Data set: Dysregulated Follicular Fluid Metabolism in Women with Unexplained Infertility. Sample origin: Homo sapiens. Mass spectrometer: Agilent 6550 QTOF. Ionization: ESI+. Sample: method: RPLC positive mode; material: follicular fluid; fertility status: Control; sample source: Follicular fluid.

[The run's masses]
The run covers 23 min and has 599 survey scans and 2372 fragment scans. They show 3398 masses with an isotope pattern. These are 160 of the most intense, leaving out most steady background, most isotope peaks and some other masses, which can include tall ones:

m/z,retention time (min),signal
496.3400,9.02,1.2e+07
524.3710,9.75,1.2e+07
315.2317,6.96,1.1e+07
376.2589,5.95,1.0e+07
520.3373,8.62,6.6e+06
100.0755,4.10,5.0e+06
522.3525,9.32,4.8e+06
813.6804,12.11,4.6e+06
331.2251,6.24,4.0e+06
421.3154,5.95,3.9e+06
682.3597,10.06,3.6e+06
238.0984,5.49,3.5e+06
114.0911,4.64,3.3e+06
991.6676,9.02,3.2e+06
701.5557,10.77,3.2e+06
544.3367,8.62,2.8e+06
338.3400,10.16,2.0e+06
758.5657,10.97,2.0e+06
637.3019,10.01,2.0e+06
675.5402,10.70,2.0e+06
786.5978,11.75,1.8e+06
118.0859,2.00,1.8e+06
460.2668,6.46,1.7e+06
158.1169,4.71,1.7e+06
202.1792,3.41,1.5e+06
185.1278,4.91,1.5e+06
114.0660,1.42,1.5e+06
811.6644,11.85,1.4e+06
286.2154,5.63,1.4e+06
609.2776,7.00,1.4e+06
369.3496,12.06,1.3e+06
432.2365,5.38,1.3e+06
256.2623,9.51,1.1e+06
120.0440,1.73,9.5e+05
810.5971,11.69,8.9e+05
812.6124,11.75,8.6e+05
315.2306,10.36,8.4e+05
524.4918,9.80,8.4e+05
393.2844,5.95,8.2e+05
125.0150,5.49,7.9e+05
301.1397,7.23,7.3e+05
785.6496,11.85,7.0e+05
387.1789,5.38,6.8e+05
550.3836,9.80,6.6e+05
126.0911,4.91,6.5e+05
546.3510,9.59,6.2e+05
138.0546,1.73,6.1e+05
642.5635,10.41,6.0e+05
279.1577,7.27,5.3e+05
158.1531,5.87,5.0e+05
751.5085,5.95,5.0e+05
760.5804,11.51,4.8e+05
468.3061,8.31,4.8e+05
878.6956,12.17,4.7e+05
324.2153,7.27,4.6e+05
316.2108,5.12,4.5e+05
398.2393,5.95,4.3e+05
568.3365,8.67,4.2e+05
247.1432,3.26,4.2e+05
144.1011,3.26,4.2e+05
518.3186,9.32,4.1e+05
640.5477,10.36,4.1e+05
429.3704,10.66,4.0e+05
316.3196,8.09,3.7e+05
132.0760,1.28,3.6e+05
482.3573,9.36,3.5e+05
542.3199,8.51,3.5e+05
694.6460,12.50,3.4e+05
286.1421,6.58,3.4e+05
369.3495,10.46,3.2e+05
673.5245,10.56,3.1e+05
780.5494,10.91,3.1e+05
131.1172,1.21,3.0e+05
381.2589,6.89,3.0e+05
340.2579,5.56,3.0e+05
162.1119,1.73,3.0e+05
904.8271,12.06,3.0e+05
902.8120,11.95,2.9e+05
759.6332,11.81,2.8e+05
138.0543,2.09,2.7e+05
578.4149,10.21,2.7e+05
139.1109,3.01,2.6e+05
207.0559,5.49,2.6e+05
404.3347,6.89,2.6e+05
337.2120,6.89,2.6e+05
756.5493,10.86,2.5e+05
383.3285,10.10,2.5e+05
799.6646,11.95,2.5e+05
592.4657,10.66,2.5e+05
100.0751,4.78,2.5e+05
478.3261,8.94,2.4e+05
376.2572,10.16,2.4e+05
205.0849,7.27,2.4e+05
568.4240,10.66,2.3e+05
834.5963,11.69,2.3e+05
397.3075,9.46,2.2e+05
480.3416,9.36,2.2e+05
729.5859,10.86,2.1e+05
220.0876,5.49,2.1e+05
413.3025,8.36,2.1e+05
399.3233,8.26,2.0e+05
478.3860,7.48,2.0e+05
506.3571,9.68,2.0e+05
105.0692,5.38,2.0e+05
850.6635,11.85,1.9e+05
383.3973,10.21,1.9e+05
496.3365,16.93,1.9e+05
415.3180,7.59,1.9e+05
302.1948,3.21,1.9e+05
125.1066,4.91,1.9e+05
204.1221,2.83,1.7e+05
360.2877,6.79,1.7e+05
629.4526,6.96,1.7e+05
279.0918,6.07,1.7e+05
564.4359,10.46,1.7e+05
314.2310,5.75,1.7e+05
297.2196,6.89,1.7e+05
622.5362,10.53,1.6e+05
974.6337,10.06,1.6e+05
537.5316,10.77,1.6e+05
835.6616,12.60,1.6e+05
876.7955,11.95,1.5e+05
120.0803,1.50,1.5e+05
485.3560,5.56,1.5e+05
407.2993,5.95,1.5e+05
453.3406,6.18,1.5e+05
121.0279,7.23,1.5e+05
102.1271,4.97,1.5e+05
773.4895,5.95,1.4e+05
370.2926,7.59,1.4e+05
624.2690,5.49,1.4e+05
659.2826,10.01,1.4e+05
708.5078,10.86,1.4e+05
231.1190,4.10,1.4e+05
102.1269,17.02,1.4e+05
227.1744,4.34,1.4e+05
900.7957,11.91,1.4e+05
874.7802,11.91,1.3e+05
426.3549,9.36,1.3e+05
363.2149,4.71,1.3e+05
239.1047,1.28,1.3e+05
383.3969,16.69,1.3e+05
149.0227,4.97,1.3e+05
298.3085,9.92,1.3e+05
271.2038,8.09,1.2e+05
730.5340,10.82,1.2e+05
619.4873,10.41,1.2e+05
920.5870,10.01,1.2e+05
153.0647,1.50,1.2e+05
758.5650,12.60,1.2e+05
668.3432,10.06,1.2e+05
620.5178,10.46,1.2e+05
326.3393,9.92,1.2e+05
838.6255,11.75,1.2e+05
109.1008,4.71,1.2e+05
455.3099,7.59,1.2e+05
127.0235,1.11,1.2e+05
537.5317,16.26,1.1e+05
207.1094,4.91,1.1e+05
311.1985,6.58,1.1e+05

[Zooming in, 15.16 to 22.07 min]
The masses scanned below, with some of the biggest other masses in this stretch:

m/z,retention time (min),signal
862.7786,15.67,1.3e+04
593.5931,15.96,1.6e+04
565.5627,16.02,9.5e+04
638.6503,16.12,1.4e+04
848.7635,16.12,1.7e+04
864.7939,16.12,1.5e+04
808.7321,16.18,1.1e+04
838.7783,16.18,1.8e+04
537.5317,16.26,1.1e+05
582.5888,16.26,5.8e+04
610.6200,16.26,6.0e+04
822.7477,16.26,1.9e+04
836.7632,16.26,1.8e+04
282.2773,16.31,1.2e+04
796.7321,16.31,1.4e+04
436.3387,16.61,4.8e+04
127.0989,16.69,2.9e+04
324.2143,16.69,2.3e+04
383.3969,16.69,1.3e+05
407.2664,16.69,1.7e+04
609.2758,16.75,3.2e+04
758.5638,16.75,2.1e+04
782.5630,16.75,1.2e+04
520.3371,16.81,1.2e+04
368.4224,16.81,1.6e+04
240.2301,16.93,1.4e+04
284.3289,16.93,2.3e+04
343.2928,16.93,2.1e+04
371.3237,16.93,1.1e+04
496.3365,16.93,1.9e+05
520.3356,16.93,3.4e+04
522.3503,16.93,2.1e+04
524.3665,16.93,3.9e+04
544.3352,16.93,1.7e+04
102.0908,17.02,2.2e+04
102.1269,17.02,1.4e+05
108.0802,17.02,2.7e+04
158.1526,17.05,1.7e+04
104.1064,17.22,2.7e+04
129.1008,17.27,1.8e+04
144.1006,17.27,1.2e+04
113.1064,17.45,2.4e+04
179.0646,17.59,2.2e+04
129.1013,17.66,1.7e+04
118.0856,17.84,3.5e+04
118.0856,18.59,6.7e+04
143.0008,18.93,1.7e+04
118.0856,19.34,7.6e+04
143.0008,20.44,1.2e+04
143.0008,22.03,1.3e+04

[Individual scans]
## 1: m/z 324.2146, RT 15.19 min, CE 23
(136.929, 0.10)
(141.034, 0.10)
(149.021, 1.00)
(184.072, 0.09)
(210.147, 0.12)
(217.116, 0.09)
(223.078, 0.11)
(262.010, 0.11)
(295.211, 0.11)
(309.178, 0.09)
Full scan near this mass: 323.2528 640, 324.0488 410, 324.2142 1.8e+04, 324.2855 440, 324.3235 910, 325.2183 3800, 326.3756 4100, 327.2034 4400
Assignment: Best ion formula, uncertain: C18H30NO4+. This scan alone may not settle the call. Some main peaks are unassigned, so the spectrum may be mixed.

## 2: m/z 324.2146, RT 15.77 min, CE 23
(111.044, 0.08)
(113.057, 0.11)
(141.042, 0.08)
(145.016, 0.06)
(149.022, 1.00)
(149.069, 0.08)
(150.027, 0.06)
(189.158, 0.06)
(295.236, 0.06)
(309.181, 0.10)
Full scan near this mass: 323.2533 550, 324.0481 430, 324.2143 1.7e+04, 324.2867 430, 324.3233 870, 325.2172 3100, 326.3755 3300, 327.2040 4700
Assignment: Best ion formula, uncertain: C18H30NO4+. Estimated probability 0.63.
Assigned peaks:
111.044 C6H7O2+
149.022 C8H5O3+

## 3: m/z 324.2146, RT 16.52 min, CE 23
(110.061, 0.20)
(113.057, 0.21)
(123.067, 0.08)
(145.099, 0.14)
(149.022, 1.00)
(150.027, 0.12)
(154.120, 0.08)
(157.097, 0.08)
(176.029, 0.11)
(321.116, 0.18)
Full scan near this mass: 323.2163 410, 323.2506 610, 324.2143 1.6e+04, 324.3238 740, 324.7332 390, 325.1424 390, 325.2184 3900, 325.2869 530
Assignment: Ion formula C18H30NO4+; adduct and structure open. Estimated probability 0.95. Class: Benzene and substituted derivatives.
Assigned peaks:
145.099 C11H13+
149.022 C8H5O3+

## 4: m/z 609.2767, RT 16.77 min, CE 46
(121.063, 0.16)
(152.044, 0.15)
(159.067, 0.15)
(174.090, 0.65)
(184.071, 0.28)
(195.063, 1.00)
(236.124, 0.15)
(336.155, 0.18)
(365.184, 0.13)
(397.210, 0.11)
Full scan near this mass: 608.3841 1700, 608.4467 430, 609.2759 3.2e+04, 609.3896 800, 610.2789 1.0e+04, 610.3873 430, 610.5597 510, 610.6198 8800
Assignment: [M+H]+ of C33H40N2O9, probably Reserpine, COC(=O)C1C2CC3c4[nH]c5cc(OC)ccc5c4CCN3CC2CC(OC(=O)c2cc(OC)c(OC)c(OC)c2)C1OC. Estimated probability 0.71.
Assigned peaks:
121.063 C8H9O+
159.067 C10H9NO+•
174.090 C11H12NO+
195.063 C10H11O4+
336.155 C18H24O6+•
365.184 C22H25N2O3+
397.210 C23H29N2O4+
Possible structures for C33H40N2O9 [M+H]+ (probability):
Reserpine, COC(=O)C1C2CC3c4[nH]c5cc(OC)ccc5c4CCN3CC2CC(OC(=O)c2cc(OC)c(OC)c(OC)c2)C1OC, p=71%
Methoserpidine, COC(=O)C1C2CC3c4[nH]c5ccc(OC)cc5c4CCN3CC2CC(OC(=O)c2cc(OC)c(OC)c(OC)c2)C1OC, p=22%
none of these, p=7%

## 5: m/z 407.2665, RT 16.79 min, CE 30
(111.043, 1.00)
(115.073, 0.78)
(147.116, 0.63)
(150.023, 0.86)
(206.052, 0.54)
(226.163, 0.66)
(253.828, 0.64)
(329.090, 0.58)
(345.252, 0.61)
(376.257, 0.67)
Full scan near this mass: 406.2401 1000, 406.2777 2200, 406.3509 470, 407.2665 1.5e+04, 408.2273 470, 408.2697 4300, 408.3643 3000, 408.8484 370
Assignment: Fragments with one fitting formula: 147.116 C11H15+, 111.043 C6H7O2+. No formula scored well. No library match.

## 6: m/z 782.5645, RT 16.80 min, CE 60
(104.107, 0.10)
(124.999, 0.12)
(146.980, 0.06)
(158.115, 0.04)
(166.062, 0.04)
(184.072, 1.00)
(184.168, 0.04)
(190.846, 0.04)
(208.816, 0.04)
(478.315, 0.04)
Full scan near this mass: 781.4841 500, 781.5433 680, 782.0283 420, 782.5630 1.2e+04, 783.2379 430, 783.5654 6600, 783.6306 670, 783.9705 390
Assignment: C44H81NO8P+; most likely C44H80NO8P as [M+H]+. No structure assigned. Estimated probability 0.97. Class: Glycerophospholipids.
Assigned peaks:
104.107 C5H14NO+
124.999 C2H6O4P+
166.062 C5H13NO3P+
184.072 C5H15NO4P+
184.168 C11H22NO+

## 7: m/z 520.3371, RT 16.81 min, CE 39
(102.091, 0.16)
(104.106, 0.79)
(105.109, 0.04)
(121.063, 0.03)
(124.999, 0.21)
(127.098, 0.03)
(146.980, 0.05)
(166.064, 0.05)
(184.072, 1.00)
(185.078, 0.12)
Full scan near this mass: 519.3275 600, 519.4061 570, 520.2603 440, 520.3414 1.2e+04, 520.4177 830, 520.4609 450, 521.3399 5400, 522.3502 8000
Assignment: C26H51NO7P+; most likely C26H50NO7P as [M+H]+. No structure assigned. Estimated probability 0.83. Class: Glycerophospholipids.
Assigned peaks:
102.091 C5H12NO+
104.106 C5H14NO+
124.999 C2H6O4P+
166.064 C12H8N+
184.072 C5H15NO4P+

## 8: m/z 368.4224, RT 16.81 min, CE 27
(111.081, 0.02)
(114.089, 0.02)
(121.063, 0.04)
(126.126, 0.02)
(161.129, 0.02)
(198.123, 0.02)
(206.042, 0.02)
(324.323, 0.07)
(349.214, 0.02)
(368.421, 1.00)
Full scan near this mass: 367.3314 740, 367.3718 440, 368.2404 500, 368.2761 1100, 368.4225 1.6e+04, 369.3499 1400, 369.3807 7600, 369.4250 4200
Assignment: Fragments with one fitting formula: 126.126 C8H16N+, 111.081 C7H11O+. No formula scored well. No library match.

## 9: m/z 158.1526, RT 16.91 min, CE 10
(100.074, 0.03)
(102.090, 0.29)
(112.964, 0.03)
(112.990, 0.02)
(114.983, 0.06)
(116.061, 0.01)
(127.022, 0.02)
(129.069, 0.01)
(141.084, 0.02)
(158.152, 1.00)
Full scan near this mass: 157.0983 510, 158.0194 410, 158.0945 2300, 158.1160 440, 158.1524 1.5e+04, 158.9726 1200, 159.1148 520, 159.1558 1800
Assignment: C9H20NO+; most likely C9H19NO as [M+H]+. No structure assigned. This scan alone may not settle the call. Estimated probability 0.78.
Assigned peaks:
102.090 C5H12NO+ loss of C4H8
158.152 C9H20NO+ precursor

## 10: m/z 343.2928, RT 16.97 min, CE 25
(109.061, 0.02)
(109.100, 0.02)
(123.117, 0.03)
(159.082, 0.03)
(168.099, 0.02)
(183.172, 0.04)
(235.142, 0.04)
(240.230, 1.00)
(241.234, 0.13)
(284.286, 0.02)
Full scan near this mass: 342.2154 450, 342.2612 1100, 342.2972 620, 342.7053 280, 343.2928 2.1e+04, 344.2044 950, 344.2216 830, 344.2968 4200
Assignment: Ion formula C19H39N2O3+; adduct and structure open. Estimated probability 1.00. Class: Carboxylic acids and derivatives.
Assigned peaks:
240.230 C15H30NO+

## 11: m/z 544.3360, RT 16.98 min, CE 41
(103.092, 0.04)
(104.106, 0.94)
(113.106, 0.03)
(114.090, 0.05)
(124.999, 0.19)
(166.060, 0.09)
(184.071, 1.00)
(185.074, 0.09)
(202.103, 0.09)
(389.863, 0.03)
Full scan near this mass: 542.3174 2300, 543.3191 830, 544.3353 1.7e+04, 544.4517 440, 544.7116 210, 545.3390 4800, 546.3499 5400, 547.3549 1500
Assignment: Probably LPC 20:4, C28H50NO7P, as [M+H]+. Estimated probability 0.87.
Assigned peaks:
104.106 C5H14NO+
114.090 C6H12NO+
124.999 C2H6O4P+
184.071 C5H15NO4P+

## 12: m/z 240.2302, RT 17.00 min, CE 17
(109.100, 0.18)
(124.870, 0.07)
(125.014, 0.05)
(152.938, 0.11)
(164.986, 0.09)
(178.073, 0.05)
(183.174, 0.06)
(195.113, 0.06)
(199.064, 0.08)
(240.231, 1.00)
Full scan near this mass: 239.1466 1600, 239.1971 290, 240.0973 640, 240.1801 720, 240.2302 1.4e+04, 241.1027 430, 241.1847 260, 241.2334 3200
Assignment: Elutes with scan 10, whose fragments include this mass, so it may be a piece formed before the scan. From this scan alone: Best ion formula, uncertain: C15H30NO+. Possibly formed in the source.

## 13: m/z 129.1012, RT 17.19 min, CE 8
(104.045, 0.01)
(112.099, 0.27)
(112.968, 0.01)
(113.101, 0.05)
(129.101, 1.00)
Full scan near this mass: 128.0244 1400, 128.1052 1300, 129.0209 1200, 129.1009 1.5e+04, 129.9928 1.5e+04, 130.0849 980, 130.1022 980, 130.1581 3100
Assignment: Best ion formula, uncertain: C6H13N2O+. Estimated probability 0.58.
Possible structures for C6H12N2O [M+H]+ (probability):
1-oxido-4-aza-1-azoniabicyclo[2.2.2]octane, [O-][N+]12CCN(CC1)CC2, p=22%
none of these, p=78%

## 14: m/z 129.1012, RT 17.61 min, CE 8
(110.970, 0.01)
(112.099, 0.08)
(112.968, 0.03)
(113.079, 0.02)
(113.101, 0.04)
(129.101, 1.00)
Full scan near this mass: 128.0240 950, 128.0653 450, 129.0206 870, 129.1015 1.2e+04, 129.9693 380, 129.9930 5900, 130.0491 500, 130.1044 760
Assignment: Best ion formula, uncertain: C6H13N2O+.

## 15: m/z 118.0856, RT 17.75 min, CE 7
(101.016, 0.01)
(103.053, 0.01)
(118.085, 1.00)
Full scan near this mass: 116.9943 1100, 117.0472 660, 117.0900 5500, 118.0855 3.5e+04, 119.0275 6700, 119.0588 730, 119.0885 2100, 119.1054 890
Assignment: Best ion formula, uncertain: C5H12NO2+. This scan alone may not settle the call.

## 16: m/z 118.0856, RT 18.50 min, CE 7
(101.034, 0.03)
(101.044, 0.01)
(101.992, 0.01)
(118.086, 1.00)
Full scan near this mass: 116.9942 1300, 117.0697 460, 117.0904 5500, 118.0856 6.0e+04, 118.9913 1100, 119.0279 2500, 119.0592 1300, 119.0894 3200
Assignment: Ion formula C5H12NO2+; adduct and structure open.

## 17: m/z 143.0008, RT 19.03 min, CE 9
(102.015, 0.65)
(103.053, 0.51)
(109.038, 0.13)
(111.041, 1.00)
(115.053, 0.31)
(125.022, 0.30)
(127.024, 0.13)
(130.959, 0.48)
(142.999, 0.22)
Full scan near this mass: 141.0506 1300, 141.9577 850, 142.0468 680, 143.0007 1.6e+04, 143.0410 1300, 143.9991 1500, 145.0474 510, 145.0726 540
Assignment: No formula scored well. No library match.

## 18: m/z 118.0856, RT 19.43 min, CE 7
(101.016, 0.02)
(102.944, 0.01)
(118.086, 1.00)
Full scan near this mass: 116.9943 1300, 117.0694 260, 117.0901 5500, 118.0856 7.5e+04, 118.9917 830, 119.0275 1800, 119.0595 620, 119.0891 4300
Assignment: Best ion formula, uncertain: C5H12NO2+.

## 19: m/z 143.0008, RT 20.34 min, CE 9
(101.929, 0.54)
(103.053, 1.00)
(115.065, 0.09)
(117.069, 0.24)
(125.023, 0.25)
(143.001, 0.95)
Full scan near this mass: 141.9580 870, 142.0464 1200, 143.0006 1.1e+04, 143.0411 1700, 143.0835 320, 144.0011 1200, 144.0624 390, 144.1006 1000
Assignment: No formula scored well. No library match.

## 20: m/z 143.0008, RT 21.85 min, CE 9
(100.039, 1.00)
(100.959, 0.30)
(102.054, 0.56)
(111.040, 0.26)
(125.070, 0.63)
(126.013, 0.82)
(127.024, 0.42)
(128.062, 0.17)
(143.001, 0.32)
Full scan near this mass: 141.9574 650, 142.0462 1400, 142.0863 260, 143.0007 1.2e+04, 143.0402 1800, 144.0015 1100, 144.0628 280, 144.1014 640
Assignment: No formula scored well. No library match.

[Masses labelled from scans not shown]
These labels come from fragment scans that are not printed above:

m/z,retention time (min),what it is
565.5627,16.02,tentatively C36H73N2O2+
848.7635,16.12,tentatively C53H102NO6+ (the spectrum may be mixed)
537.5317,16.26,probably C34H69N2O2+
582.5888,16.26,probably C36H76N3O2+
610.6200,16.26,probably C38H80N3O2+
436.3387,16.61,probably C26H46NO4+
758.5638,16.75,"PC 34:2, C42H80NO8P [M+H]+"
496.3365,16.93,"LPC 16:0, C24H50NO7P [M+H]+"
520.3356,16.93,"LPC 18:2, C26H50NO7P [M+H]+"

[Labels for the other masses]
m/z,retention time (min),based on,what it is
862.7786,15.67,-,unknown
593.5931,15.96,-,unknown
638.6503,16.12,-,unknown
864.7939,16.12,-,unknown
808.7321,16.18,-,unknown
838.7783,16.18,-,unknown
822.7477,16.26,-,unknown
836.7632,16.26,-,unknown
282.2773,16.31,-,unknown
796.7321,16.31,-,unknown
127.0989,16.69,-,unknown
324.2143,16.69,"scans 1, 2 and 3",tentatively C18H30NO4+ (the spectrum may be mixed)
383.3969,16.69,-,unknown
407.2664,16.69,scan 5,unknown
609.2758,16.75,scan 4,"likely Reserpine, C33H40N2O9 [M+H]+, often an added standard"
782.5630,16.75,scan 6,probably C44H80NO8P [M+H]+
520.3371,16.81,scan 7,probably C26H50NO7P [M+H]+
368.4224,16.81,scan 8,unknown
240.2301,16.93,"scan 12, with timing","C15H30NO+, probably an in-source fragment of the molecule that gives 343.2928 (C19H39N2O3+)"
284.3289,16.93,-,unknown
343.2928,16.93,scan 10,C19H39N2O3+
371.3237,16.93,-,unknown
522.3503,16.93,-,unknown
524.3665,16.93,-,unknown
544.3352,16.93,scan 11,"likely LPC 20:4, C28H50NO7P [M+H]+"
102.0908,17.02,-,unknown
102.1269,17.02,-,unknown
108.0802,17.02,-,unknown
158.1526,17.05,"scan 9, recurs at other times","probably C9H19NO [M+H]+ (perhaps background, or a peak's tail)"
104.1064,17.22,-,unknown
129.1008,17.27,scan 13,tentatively C6H13N2O+
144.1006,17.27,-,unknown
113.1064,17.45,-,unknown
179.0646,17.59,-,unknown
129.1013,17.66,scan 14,tentatively C6H13N2O+
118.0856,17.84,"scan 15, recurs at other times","tentatively C5H12NO2+ (perhaps background, or a peak's tail)"
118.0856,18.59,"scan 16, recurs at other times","probably C5H12NO2+ (perhaps background, or a peak's tail)"
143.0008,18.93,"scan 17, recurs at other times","unknown (perhaps background, or a peak's tail)"
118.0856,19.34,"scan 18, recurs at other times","tentatively C5H12NO2+ (perhaps background, or a peak's tail)"
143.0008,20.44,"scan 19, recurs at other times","unknown (perhaps background, or a peak's tail)"
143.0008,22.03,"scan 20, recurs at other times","unknown (perhaps background, or a peak's tail)"